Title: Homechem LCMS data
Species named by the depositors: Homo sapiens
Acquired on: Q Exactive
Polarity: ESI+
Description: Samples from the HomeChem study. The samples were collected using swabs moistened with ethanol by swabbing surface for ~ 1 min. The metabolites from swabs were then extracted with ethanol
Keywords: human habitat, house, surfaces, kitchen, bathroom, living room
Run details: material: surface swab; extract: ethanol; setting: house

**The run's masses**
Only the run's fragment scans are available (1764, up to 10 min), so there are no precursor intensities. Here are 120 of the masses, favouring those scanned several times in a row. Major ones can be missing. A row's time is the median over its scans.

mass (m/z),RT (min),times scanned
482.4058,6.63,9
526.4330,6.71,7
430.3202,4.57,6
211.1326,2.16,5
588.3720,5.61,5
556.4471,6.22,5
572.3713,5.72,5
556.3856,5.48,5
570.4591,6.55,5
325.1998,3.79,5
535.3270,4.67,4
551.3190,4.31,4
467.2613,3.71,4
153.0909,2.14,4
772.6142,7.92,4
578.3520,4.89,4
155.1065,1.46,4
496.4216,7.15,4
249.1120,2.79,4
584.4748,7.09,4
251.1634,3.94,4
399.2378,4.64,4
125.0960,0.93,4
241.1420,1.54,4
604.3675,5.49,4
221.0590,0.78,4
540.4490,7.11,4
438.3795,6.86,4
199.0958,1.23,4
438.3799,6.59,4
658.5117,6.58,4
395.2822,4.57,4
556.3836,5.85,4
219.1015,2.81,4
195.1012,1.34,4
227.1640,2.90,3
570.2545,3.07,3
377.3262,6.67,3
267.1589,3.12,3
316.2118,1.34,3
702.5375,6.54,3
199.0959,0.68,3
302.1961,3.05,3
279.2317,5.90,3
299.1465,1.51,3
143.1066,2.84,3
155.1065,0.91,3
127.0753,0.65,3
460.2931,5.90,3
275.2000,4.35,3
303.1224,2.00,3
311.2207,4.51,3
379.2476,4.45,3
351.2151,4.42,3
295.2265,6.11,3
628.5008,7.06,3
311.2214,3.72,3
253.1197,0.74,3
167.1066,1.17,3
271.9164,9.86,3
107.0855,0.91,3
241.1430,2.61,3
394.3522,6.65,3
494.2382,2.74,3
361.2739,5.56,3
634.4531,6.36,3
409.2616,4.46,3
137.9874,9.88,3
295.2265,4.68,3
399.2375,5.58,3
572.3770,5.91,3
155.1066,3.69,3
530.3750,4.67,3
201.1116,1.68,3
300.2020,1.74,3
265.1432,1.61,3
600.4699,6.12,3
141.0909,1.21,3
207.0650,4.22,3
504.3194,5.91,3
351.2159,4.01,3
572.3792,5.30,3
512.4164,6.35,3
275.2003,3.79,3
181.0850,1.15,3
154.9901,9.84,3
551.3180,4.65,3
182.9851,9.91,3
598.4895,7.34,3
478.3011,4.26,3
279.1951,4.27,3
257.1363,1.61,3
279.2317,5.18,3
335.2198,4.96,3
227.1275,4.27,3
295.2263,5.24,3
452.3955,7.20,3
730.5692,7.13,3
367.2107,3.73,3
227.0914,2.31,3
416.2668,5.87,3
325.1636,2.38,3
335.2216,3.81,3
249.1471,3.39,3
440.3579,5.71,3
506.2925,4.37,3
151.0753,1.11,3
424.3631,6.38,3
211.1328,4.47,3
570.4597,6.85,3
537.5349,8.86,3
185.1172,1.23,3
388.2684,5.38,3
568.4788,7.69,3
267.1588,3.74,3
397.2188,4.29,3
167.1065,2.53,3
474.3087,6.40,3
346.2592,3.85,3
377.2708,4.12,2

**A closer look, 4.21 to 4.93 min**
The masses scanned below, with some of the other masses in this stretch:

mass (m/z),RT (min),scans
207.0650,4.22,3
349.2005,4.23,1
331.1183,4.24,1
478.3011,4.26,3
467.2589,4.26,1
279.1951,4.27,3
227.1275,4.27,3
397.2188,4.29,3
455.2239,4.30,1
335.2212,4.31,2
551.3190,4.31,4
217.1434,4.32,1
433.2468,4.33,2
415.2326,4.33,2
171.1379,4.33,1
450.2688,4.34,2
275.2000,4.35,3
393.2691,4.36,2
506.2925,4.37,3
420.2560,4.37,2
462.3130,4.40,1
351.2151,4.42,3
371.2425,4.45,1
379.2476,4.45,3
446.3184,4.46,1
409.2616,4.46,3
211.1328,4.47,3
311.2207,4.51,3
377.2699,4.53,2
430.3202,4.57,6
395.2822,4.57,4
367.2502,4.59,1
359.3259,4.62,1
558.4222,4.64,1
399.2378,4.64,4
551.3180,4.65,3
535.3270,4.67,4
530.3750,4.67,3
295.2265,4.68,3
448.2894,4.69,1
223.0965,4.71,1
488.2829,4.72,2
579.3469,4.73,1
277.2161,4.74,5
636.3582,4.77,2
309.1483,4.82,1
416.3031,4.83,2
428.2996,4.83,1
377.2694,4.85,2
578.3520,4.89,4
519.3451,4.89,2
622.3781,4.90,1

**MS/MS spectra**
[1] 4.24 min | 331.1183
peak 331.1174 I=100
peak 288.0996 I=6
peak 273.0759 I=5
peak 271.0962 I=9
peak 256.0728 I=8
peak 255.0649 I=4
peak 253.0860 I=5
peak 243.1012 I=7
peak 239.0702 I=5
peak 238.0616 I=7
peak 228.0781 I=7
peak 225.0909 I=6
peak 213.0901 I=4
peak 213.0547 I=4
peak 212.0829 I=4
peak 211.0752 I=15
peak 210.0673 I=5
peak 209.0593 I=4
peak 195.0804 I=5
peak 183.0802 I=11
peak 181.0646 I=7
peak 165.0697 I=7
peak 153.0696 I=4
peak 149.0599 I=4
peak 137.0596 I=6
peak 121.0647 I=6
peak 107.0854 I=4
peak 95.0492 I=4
Likely formula C18H18O6 ([M+H]+, ion C18H19O6+).
Fragment ions: 331.1174: C18H19O6+ (precursor); 288.0996: C16H16O5+•; 273.0759: C15H13O5+ (C3H6O lost); 271.0962: C16H15O4+ (C2H4O2 lost); 256.0728: C15H12O4+•; 255.0649: C15H11O4+ (C3H8O2 lost); 253.0860: C16H13O3+ (C2H6O3 lost); 243.1012: C15H15O3+ (C3H4O3 lost); 239.0702: C15H11O3+ (C3H8O3 lost); 238.0616: C15H10O3+•; 228.0781: C14H12O3+•; 225.0909: C15H13O2+; 213.0901: C14H13O2+; 213.0547: C13H9O3+; 212.0829: C14H12O2+•; 211.0752: C14H11O2+; 210.0673: C14H10O2+•; 209.0593: C14H9O2+; 195.0804: C14H11O+; 183.0802: C13H11O+; 181.0646: C13H9O+; 165.0697: C13H9+; 153.0696: C12H9+; 149.0599: C9H9O2+; 137.0596: C8H9O2+; 121.0647: C8H9O+; 107.0854: C8H11+; 95.0492: C6H7O+

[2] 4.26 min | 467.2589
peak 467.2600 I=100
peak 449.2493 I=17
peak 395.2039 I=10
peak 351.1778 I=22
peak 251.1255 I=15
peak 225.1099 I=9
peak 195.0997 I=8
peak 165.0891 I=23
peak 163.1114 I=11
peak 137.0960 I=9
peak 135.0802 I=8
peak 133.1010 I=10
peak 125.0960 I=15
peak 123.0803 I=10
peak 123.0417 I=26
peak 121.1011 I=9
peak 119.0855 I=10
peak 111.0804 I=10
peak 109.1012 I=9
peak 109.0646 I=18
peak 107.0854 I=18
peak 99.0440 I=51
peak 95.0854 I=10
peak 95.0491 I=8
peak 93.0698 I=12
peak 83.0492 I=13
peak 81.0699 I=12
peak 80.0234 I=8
Mass differences fit H2O to 449.2493. By mass alone: 163.1114 C11H15O+, 137.0960 C9H13O+, 135.0802 C9H11O+, 133.1010 C10H13+, 125.0960 C8H13O+, 123.0803 C8H11O+, 121.1011 C9H13+, 119.0855 C9H11+, 111.0804 C7H11O+, 109.1012 C8H13+, 109.0646 C7H9O+, 107.0854 C8H11+, 99.0440 C5H7O2+, 95.0854 C7H11+, 95.0491 C6H7O+, 93.0698 C7H9+, 83.0492 C5H7O+, 81.0699 C6H9+.

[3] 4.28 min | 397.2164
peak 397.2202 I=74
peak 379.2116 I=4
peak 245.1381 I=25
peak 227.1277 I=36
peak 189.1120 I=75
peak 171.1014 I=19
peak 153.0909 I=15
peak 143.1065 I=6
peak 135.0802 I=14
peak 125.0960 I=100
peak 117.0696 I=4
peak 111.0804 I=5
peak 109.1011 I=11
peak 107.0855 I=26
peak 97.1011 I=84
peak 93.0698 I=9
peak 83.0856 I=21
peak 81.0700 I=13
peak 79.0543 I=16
Tentative formulas, best first: C18H38O5PS+ 0.47. By mass alone: 171.1014 C9H15O3+, 153.0909 C9H13O2+, 143.1065 C8H15O2+, 135.0802 C9H11O+, 125.0960 C8H13O+, 111.0804 C7H11O+, 109.1011 C8H13+, 107.0855 C8H11+, 97.1011 C7H13+, 93.0698 C7H9+, 83.0856 C6H11+, 81.0700 C6H9+, 79.0543 C6H7+.

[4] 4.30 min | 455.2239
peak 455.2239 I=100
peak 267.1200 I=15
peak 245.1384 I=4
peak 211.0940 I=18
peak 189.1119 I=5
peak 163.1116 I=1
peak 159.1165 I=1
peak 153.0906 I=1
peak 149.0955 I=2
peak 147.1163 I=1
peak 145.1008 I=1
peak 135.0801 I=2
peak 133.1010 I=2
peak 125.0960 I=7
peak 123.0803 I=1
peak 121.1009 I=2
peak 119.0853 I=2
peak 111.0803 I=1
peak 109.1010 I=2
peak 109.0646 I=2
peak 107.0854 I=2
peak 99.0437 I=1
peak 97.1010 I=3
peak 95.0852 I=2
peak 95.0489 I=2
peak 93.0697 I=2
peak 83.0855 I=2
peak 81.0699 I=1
Tentative composition C21H36NaO9+.
Fragment ions: 455.2239: C21H36NaO9+ (precursor); 267.1200: C12H20NaO5+; 245.1384: C12H21O5+; 211.0940: C9H16NaO4+; 189.1119: C9H17O4+; 163.1116: C11H15O+; 159.1165: C12H15+; 153.0906: C9H13O2+; 149.0955: C10H13O+; 147.1163: C11H15+; 145.1008: C11H13+; 135.0801: C9H11O+; 133.1010: C10H13+; 125.0960: C8H13O+; 123.0803: C8H11O+; 121.1009: C9H13+; 119.0853: C9H11+; 111.0803: C7H11O+; 109.1010: C8H13+; 109.0646: C7H9O+; 107.0854: C8H11+; 99.0437: C5H7O2+; 97.1010: C7H13+; 95.0852: C7H11+; 95.0489: C6H7O+; 93.0697: C7H9+; 83.0855: C6H11+; 81.0699: C6H9+

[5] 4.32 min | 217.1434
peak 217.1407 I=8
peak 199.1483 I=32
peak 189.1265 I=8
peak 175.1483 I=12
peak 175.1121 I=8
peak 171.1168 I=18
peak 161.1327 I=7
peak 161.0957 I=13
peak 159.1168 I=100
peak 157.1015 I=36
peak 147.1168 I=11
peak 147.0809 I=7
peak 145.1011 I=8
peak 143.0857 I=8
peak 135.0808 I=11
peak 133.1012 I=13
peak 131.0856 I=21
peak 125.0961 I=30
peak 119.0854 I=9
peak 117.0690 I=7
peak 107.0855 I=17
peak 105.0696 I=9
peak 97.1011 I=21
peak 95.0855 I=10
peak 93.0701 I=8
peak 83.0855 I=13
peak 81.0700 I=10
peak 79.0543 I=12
Likely formula C11H20O4 ([M+H]+, ion C11H21O4+).

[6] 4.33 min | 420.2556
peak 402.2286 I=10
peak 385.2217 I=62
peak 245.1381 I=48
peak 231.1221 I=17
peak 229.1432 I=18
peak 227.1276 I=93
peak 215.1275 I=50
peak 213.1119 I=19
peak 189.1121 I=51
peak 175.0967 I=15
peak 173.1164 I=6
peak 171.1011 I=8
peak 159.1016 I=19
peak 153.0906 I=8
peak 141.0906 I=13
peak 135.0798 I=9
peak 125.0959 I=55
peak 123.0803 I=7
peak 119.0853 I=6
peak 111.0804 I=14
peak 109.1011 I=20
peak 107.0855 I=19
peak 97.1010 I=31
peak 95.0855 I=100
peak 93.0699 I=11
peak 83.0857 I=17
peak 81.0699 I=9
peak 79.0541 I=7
By mass alone: 171.1011 C9H15O3+, 159.1016 C8H15O3+, 141.0906 C8H13O2+, 125.0959 C8H13O+, 123.0803 C8H11O+, 119.0853 C9H11+, 111.0804 C7H11O+, 109.1011 C8H13+, 107.0855 C8H11+, 97.1010 C7H13+, 95.0855 C7H11+, 93.0699 C7H9+, 83.0857 C6H11+, 81.0699 C6H9+, 79.0541 C6H7+.

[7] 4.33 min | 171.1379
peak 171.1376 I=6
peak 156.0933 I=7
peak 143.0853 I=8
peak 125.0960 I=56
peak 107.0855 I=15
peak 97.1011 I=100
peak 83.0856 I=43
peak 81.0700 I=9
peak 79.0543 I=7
A weak lead: FA 8:1 ethyl ester, C10H18O2, [M+H]+.
Fragment ions: 171.1376: C10H19O2+ (precursor); 125.0960: C8H13O+ (C2H6O lost); 107.0855: C8H11+; 97.1011: C7H13+ (C3H6O2 lost); 83.0856: C6H11+ (C4H8O2 lost); 81.0700: C6H9+ (C4H10O2 lost); 79.0543: C6H7+

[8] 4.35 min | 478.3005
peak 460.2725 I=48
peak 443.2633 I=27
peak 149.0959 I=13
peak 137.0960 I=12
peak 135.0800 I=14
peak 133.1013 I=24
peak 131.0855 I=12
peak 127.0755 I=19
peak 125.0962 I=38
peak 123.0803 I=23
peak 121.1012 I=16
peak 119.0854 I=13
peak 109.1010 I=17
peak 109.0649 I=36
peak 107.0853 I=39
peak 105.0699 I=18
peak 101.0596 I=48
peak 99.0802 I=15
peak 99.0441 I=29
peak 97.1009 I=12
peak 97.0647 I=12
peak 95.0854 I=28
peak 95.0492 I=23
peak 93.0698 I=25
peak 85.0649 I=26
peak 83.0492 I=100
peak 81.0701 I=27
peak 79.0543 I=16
Tentative composition C23H44NO9+.
Fragment ions: 443.2633: C23H39O8+ (H2O + NH3 lost); 149.0959: C10H13O+; 137.0960: C9H13O+; 135.0800: C9H11O+; 133.1013: C10H13+; 131.0855: C10H11+; 127.0755: C7H11O2+; 125.0962: C8H13O+; 123.0803: C8H11O+; 121.1012: C9H13+; 119.0854: C9H11+; 109.1010: C8H13+; 109.0649: C7H9O+; 107.0853: C8H11+; 105.0699: C8H9+; 101.0596: C5H9O2+; 99.0802: C6H11O+; 99.0441: C5H7O2+; 97.1009: C7H13+; 97.0647: C6H9O+; 95.0854: C7H11+; 95.0492: C6H7O+; 93.0698: C7H9+; 85.0649: C5H9O+; 83.0492: C5H7O+; 81.0701: C6H9+; 79.0543: C6H7+

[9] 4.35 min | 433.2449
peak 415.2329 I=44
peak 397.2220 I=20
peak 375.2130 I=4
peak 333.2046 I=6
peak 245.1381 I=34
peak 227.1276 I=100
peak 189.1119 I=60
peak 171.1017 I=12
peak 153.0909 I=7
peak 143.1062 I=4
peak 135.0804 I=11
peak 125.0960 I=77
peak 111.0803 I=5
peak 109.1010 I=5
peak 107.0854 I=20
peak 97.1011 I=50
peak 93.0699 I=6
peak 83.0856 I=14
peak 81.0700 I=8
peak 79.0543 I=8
Probably not a sample metabolite as such: magnesium adduct ion, MgC18H39N3O5S+.

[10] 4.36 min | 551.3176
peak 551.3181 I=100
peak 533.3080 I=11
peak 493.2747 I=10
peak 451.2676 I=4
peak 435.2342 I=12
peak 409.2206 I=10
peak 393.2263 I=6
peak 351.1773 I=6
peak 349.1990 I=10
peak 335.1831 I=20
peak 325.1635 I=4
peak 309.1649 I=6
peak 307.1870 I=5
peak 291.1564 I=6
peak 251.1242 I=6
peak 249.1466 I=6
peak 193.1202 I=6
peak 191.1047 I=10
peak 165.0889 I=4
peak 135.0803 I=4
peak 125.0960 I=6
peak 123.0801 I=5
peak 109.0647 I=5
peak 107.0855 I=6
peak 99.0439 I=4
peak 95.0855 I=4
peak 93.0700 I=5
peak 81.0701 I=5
Tentative composition C28H48NaO9+.
Fragment ions: 551.3181: C28H48NaO9+ (precursor); 533.3080: C28H46NaO8+ (H2O lost); 435.2342: C22H36NaO7+; 393.2263: C22H33O6+; 351.1773: C17H28NaO6+; 349.1990: C18H30NaO5+; 335.1831: C17H28NaO5+; 325.1635: C17H25O6+; 307.1870: C16H28NaO4+; 291.1564: C15H24NaO4+; 251.1242: C12H20NaO4+; 249.1466: C13H22NaO3+; 193.1202: C10H18NaO2+; 191.1047: C10H16NaO2+; 165.0889: C8H14NaO2+; 135.0803: C9H11O+; 125.0960: C8H13O+; 123.0801: C8H11O+; 109.0647: C7H9O+; 107.0855: C8H11+; 99.0439: C5H7O2+; 95.0855: C7H11+; 93.0700: C7H9+; 81.0701: C6H9+

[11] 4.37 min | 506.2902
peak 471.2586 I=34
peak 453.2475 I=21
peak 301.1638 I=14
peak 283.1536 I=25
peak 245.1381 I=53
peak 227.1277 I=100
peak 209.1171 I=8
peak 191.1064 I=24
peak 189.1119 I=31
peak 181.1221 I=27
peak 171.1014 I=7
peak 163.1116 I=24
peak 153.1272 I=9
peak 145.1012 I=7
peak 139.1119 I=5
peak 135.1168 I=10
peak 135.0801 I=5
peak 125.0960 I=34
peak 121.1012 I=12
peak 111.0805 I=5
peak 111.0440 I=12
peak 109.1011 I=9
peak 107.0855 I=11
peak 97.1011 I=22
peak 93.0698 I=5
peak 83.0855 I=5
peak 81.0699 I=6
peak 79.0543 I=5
Tentative formulas, best first: C31H40NO5+ 0.55. Under C31H40NO5+: fragment formulas: 283.1536 C15H23O5+, 245.1381 C12H21O5+, 227.1277 C12H19O4+, 209.1171 C12H17O3+, 191.1064 C12H15O2+, 189.1119 C9H17O4+, 181.1221 C11H17O2+, 171.1014 C9H15O3+, 163.1116 C11H15O+, 153.1272 C10H17O+, 145.1012 C11H13+, 139.1119 C9H15O+, 135.1168 C10H15+, 135.0801 C9H11O+, 125.0960 C8H13O+, 121.1012 C9H13+, 111.0805 C7H11O+, 111.0440 C6H7O2+, 109.1011 C8H13+, 107.0855 C8H11+, 97.1011 C7H13+, 93.0698 C7H9+, 83.0855 C6H11+, 81.0699 C6H9+, 79.0543 C6H7+.

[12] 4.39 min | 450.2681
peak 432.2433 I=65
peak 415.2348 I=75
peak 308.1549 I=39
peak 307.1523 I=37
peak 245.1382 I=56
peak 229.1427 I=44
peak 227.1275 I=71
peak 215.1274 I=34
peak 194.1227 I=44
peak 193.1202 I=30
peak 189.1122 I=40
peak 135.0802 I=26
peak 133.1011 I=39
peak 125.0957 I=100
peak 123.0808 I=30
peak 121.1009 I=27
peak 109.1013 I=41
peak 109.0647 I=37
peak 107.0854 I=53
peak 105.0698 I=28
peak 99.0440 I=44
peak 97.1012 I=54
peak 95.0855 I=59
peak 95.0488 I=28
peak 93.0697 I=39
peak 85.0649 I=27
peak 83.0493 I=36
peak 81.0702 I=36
Tentative composition C21H40NO9+.
Fragment ions: 245.1382: C12H21O5+; 229.1427: C12H21O4+; 227.1275: C12H19O4+; 215.1274: C11H19O4+; 189.1122: C9H17O4+; 135.0802: C9H11O+; 133.1011: C10H13+; 125.0957: C8H13O+; 123.0808: C8H11O+; 121.1009: C9H13+; 109.1013: C8H13+; 109.0647: C7H9O+; 107.0854: C8H11+; 105.0698: C8H9+; 99.0440: C5H7O2+; 97.1012: C7H13+; 95.0855: C7H11+; 95.0488: C6H7O+; 93.0697: C7H9+; 85.0649: C5H9O+; 83.0493: C5H7O+; 81.0702: C6H9+

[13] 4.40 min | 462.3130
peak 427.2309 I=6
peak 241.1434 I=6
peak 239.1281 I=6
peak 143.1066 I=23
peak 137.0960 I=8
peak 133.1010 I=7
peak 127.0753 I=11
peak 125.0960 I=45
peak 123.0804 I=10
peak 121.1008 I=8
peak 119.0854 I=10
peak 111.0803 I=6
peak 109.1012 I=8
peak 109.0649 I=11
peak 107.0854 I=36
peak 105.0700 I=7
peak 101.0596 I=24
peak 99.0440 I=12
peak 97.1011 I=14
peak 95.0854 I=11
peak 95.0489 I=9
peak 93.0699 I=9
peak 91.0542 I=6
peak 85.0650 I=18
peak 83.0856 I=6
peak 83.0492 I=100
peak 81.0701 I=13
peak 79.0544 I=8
Tentative formulas, best first: C27H45NO3P+ 0.25. By mass alone: 143.1066 C8H15O2+, 137.0960 C9H13O+, 133.1010 C10H13+, 127.0753 C7H11O2+, 125.0960 C8H13O+, 123.0804 C8H11O+, 121.1008 C9H13+, 119.0854 C9H11+, 111.0803 C7H11O+, 109.1012 C8H13+, 109.0649 C7H9O+, 107.0854 C8H11+, 105.0700 C8H9+, 101.0596 C5H9O2+, 99.0440 C5H7O2+, 97.1011 C7H13+, 95.0854 C7H11+, 95.0489 C6H7O+, 93.0699 C7H9+, 91.0542 C7H7+, 85.0650 C5H9O+, 83.0856 C6H11+, 83.0492 C5H7O+, 81.0701 C6H9+, 79.0544 C6H7+.

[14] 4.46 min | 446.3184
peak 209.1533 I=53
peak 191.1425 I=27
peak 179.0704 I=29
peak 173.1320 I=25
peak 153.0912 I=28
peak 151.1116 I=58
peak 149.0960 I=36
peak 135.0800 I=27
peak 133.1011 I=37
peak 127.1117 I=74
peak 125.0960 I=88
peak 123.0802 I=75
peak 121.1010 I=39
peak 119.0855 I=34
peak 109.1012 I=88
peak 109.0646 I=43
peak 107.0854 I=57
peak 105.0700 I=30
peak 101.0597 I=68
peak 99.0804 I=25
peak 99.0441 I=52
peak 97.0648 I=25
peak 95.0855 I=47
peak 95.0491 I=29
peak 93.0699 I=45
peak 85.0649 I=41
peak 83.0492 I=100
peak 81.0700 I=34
Tentative formulas, best first: C27H45NO2P+ 0.20. By mass alone: 173.1320 C13H17+, 153.0912 C9H13O2+, 151.1116 C10H15O+, 149.0960 C10H13O+, 135.0800 C9H11O+, 133.1011 C10H13+, 127.1117 C8H15O+, 125.0960 C8H13O+, 123.0802 C8H11O+, 121.1010 C9H13+, 119.0855 C9H11+, 109.1012 C8H13+, 109.0646 C7H9O+, 107.0854 C8H11+, 105.0700 C8H9+, 101.0597 C5H9O2+, 99.0804 C6H11O+, 99.0441 C5H7O2+, 97.0648 C6H9O+, 95.0855 C7H11+, 95.0491 C6H7O+, 93.0699 C7H9+, 85.0649 C5H9O+, 83.0492 C5H7O+, 81.0700 C6H9+.

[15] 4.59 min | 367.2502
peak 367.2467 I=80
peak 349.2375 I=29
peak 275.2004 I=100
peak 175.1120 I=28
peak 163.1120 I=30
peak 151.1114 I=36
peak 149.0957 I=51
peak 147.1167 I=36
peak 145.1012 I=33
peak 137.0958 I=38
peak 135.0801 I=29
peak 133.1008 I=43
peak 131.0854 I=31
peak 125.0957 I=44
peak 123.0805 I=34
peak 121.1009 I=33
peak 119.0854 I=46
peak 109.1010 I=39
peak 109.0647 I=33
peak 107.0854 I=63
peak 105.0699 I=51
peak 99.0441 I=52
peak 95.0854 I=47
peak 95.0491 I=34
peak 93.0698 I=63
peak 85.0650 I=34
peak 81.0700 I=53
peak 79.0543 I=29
Tentative formulas, best first: C20H36N2O2P+ 0.25. By mass alone: 163.1120 C11H15O+, 151.1114 C10H15O+, 149.0957 C10H13O+, 147.1167 C11H15+, 145.1012 C11H13+, 137.0958 C9H13O+, 135.0801 C9H11O+, 133.1008 C10H13+, 131.0854 C10H11+, 125.0957 C8H13O+, 123.0805 C8H11O+, 121.1009 C9H13+, 119.0854 C9H11+, 109.1010 C8H13+, 109.0647 C7H9O+, 107.0854 C8H11+, 105.0699 C8H9+, 99.0441 C5H7O2+, 95.0854 C7H11+, 95.0491 C6H7O+, 93.0698 C7H9+, 85.0650 C5H9O+, 81.0700 C6H9+, 79.0543 C6H7+.

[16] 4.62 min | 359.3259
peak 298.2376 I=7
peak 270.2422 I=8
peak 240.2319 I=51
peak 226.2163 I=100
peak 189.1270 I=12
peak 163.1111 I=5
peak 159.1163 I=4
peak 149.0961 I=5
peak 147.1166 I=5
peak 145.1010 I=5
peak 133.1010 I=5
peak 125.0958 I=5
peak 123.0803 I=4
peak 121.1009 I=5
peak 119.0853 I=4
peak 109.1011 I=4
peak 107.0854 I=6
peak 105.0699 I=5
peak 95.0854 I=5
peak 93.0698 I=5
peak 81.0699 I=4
Tentative formulas, best first: C20H43N2O3+ 0.49. By mass alone: 145.1010 C11H13+, 125.0958 C8H13O+, 107.0854 C8H11+, 95.0854 C7H11+, 93.0698 C7H9+.

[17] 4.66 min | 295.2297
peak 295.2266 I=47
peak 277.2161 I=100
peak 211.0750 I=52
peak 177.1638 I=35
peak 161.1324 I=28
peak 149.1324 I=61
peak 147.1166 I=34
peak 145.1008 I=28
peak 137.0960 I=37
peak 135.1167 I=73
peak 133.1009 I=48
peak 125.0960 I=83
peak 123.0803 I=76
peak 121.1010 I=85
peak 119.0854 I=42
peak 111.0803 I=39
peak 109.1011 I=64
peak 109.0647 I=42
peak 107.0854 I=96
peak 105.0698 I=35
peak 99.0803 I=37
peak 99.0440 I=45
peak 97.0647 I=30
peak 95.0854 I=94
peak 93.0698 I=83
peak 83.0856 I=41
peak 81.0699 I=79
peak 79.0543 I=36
By mass alone: 95.0854 C7H11+, 93.0698 C7H9+, 83.0856 C6H11+, 81.0699 C6H9+, 79.0543 C6H7+.

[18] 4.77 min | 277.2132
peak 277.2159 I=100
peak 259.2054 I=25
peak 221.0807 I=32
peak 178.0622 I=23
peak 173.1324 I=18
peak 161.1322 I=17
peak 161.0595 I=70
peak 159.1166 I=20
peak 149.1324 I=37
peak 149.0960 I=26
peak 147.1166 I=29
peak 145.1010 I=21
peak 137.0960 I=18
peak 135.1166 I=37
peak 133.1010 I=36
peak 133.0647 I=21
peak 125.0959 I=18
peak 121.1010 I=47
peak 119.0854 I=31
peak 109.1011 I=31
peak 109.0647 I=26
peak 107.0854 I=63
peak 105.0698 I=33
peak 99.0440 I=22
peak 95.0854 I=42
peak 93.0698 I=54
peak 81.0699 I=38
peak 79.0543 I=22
Tentative composition C18H29O2+.
Fragment ions: 277.2159: C18H29O2+ (precursor); 259.2054: C18H27O+ (H2O lost); 173.1324: C13H17+; 161.1322: C12H17+; 159.1166: C12H15+; 149.1324: C11H17+; 149.0960: C10H13O+; 147.1166: C11H15+; 145.1010: C11H13+; 137.0960: C9H13O+; 135.1166: C10H15+; 133.1010: C10H13+; 133.0647: C9H9O+; 125.0959: C8H13O+; 121.1010: C9H13+; 119.0854: C9H11+; 109.1011: C8H13+; 109.0647: C7H9O+; 107.0854: C8H11+; 105.0698: C8H9+; 99.0440: C5H7O2+; 95.0854: C7H11+; 93.0698: C7H9+; 81.0699: C6H9+; 79.0543: C6H7+

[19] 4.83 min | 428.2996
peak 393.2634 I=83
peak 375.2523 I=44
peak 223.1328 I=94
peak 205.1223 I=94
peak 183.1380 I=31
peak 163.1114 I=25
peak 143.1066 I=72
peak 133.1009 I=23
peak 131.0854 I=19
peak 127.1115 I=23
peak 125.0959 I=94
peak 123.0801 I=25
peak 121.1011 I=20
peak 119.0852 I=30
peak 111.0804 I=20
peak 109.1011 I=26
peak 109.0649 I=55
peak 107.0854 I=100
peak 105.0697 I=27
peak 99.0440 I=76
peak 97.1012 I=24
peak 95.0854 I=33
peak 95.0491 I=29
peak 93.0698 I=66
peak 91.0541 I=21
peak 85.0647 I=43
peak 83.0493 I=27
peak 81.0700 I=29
Likely formula C23H38O6 ([M+NH4]+, ion C23H42NO6+).
Fragment ions: 393.2634: C23H37O5+ (H2O + NH3 lost); 375.2523: C23H35O4+ (2 H2O + NH3 lost); 223.1328: C13H19O3+; 205.1223: C13H17O2+; 183.1380: C11H19O2+; 163.1114: C11H15O+; 143.1066: C8H15O2+; 133.1009: C10H13+; 131.0854: C10H11+; 127.1115: C8H15O+; 125.0959: C8H13O+; 123.0801: C8H11O+; 121.1011: C9H13+; 119.0852: C9H11+; 111.0804: C7H11O+; 109.1011: C8H13+; 109.0649: C7H9O+; 107.0854: C8H11+; 105.0697: C8H9+; 99.0440: C5H7O2+; 97.1012: C7H13+; 95.0854: C7H11+; 95.0491: C6H7O+; 93.0698: C7H9+; 91.0541: C7H7+; 85.0647: C5H9O+; 83.0493: C5H7O+; 81.0700: C6H9+

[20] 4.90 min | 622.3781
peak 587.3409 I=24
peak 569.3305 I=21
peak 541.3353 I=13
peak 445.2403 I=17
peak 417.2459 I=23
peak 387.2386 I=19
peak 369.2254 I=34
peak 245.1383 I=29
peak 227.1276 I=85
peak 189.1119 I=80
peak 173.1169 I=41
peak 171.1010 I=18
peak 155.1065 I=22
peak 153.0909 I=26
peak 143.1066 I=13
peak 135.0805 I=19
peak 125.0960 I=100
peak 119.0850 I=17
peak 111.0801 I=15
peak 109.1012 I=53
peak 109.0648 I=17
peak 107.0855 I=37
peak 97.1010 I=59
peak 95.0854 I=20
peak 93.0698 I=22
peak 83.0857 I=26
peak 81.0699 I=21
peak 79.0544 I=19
Likely formula C30H52O12 ([M+NH4]+, ion C30H56NO12+).
Fragment ions: 587.3409: C30H51O11+ (H2O + NH3 lost); 569.3305: C30H49O10+ (2 H2O + NH3 lost); 541.3353: C29H49O9+; 387.2386: C20H35O7+; 245.1383: C12H21O5+; 227.1276: C12H19O4+; 189.1119: C9H17O4+; 173.1169: C9H17O3+; 171.1010: C9H15O3+; 155.1065: C9H15O2+; 153.0909: C9H13O2+; 143.1066: C8H15O2+; 135.0805: C9H11O+; 125.0960: C8H13O+; 119.0850: C9H11+; 111.0801: C7H11O+; 109.1012: C8H13+; 109.0648: C7H9O+; 107.0855: C8H11+; 97.1010: C7H13+; 95.0854: C7H11+; 93.0698: C7H9+; 83.0857: C6H11+; 81.0699: C6H9+; 79.0544: C6H7+

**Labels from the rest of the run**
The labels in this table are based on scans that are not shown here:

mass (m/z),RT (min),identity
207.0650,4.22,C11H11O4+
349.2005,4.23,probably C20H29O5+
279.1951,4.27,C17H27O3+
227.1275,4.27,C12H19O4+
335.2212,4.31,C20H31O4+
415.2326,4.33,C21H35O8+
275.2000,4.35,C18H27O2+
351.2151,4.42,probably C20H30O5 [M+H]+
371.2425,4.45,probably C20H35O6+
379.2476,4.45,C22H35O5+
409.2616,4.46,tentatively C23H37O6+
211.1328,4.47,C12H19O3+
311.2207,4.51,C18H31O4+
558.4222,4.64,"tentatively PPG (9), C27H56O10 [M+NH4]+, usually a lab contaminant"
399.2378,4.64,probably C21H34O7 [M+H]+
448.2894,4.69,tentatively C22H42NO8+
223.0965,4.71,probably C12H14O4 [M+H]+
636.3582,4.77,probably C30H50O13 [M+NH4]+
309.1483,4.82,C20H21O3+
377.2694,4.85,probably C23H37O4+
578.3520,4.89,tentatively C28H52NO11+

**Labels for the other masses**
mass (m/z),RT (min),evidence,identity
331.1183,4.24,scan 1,probably C18H18O6 [M+H]+
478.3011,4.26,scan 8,tentatively C23H44NO9+
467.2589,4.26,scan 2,unknown
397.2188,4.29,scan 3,unknown
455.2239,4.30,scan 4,tentatively C21H36NaO9+
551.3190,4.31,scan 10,tentatively C28H48NaO9+
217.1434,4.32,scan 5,probably C11H20O4 [M+H]+
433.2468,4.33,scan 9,probably a magnesium adduct ion
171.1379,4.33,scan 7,"tentatively FA 8:1 ethyl ester, C10H18O2 [M+H]+"
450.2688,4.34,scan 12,tentatively C21H40NO9+
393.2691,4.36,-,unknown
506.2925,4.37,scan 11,unknown
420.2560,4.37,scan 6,unknown
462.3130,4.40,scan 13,unknown
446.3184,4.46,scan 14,unknown
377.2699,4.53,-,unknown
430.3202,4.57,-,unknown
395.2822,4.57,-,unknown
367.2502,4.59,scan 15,unknown
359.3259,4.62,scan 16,unknown
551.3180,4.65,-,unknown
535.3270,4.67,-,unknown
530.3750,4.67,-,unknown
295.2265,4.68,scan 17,unknown
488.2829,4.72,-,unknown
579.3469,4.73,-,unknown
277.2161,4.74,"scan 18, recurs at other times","tentatively C18H29O2+ (perhaps background, or a peak's tail)"
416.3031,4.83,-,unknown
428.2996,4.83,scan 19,probably C23H38O6 [M+NH4]+
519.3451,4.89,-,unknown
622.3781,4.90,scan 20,probably C30H52O12 [M+NH4]+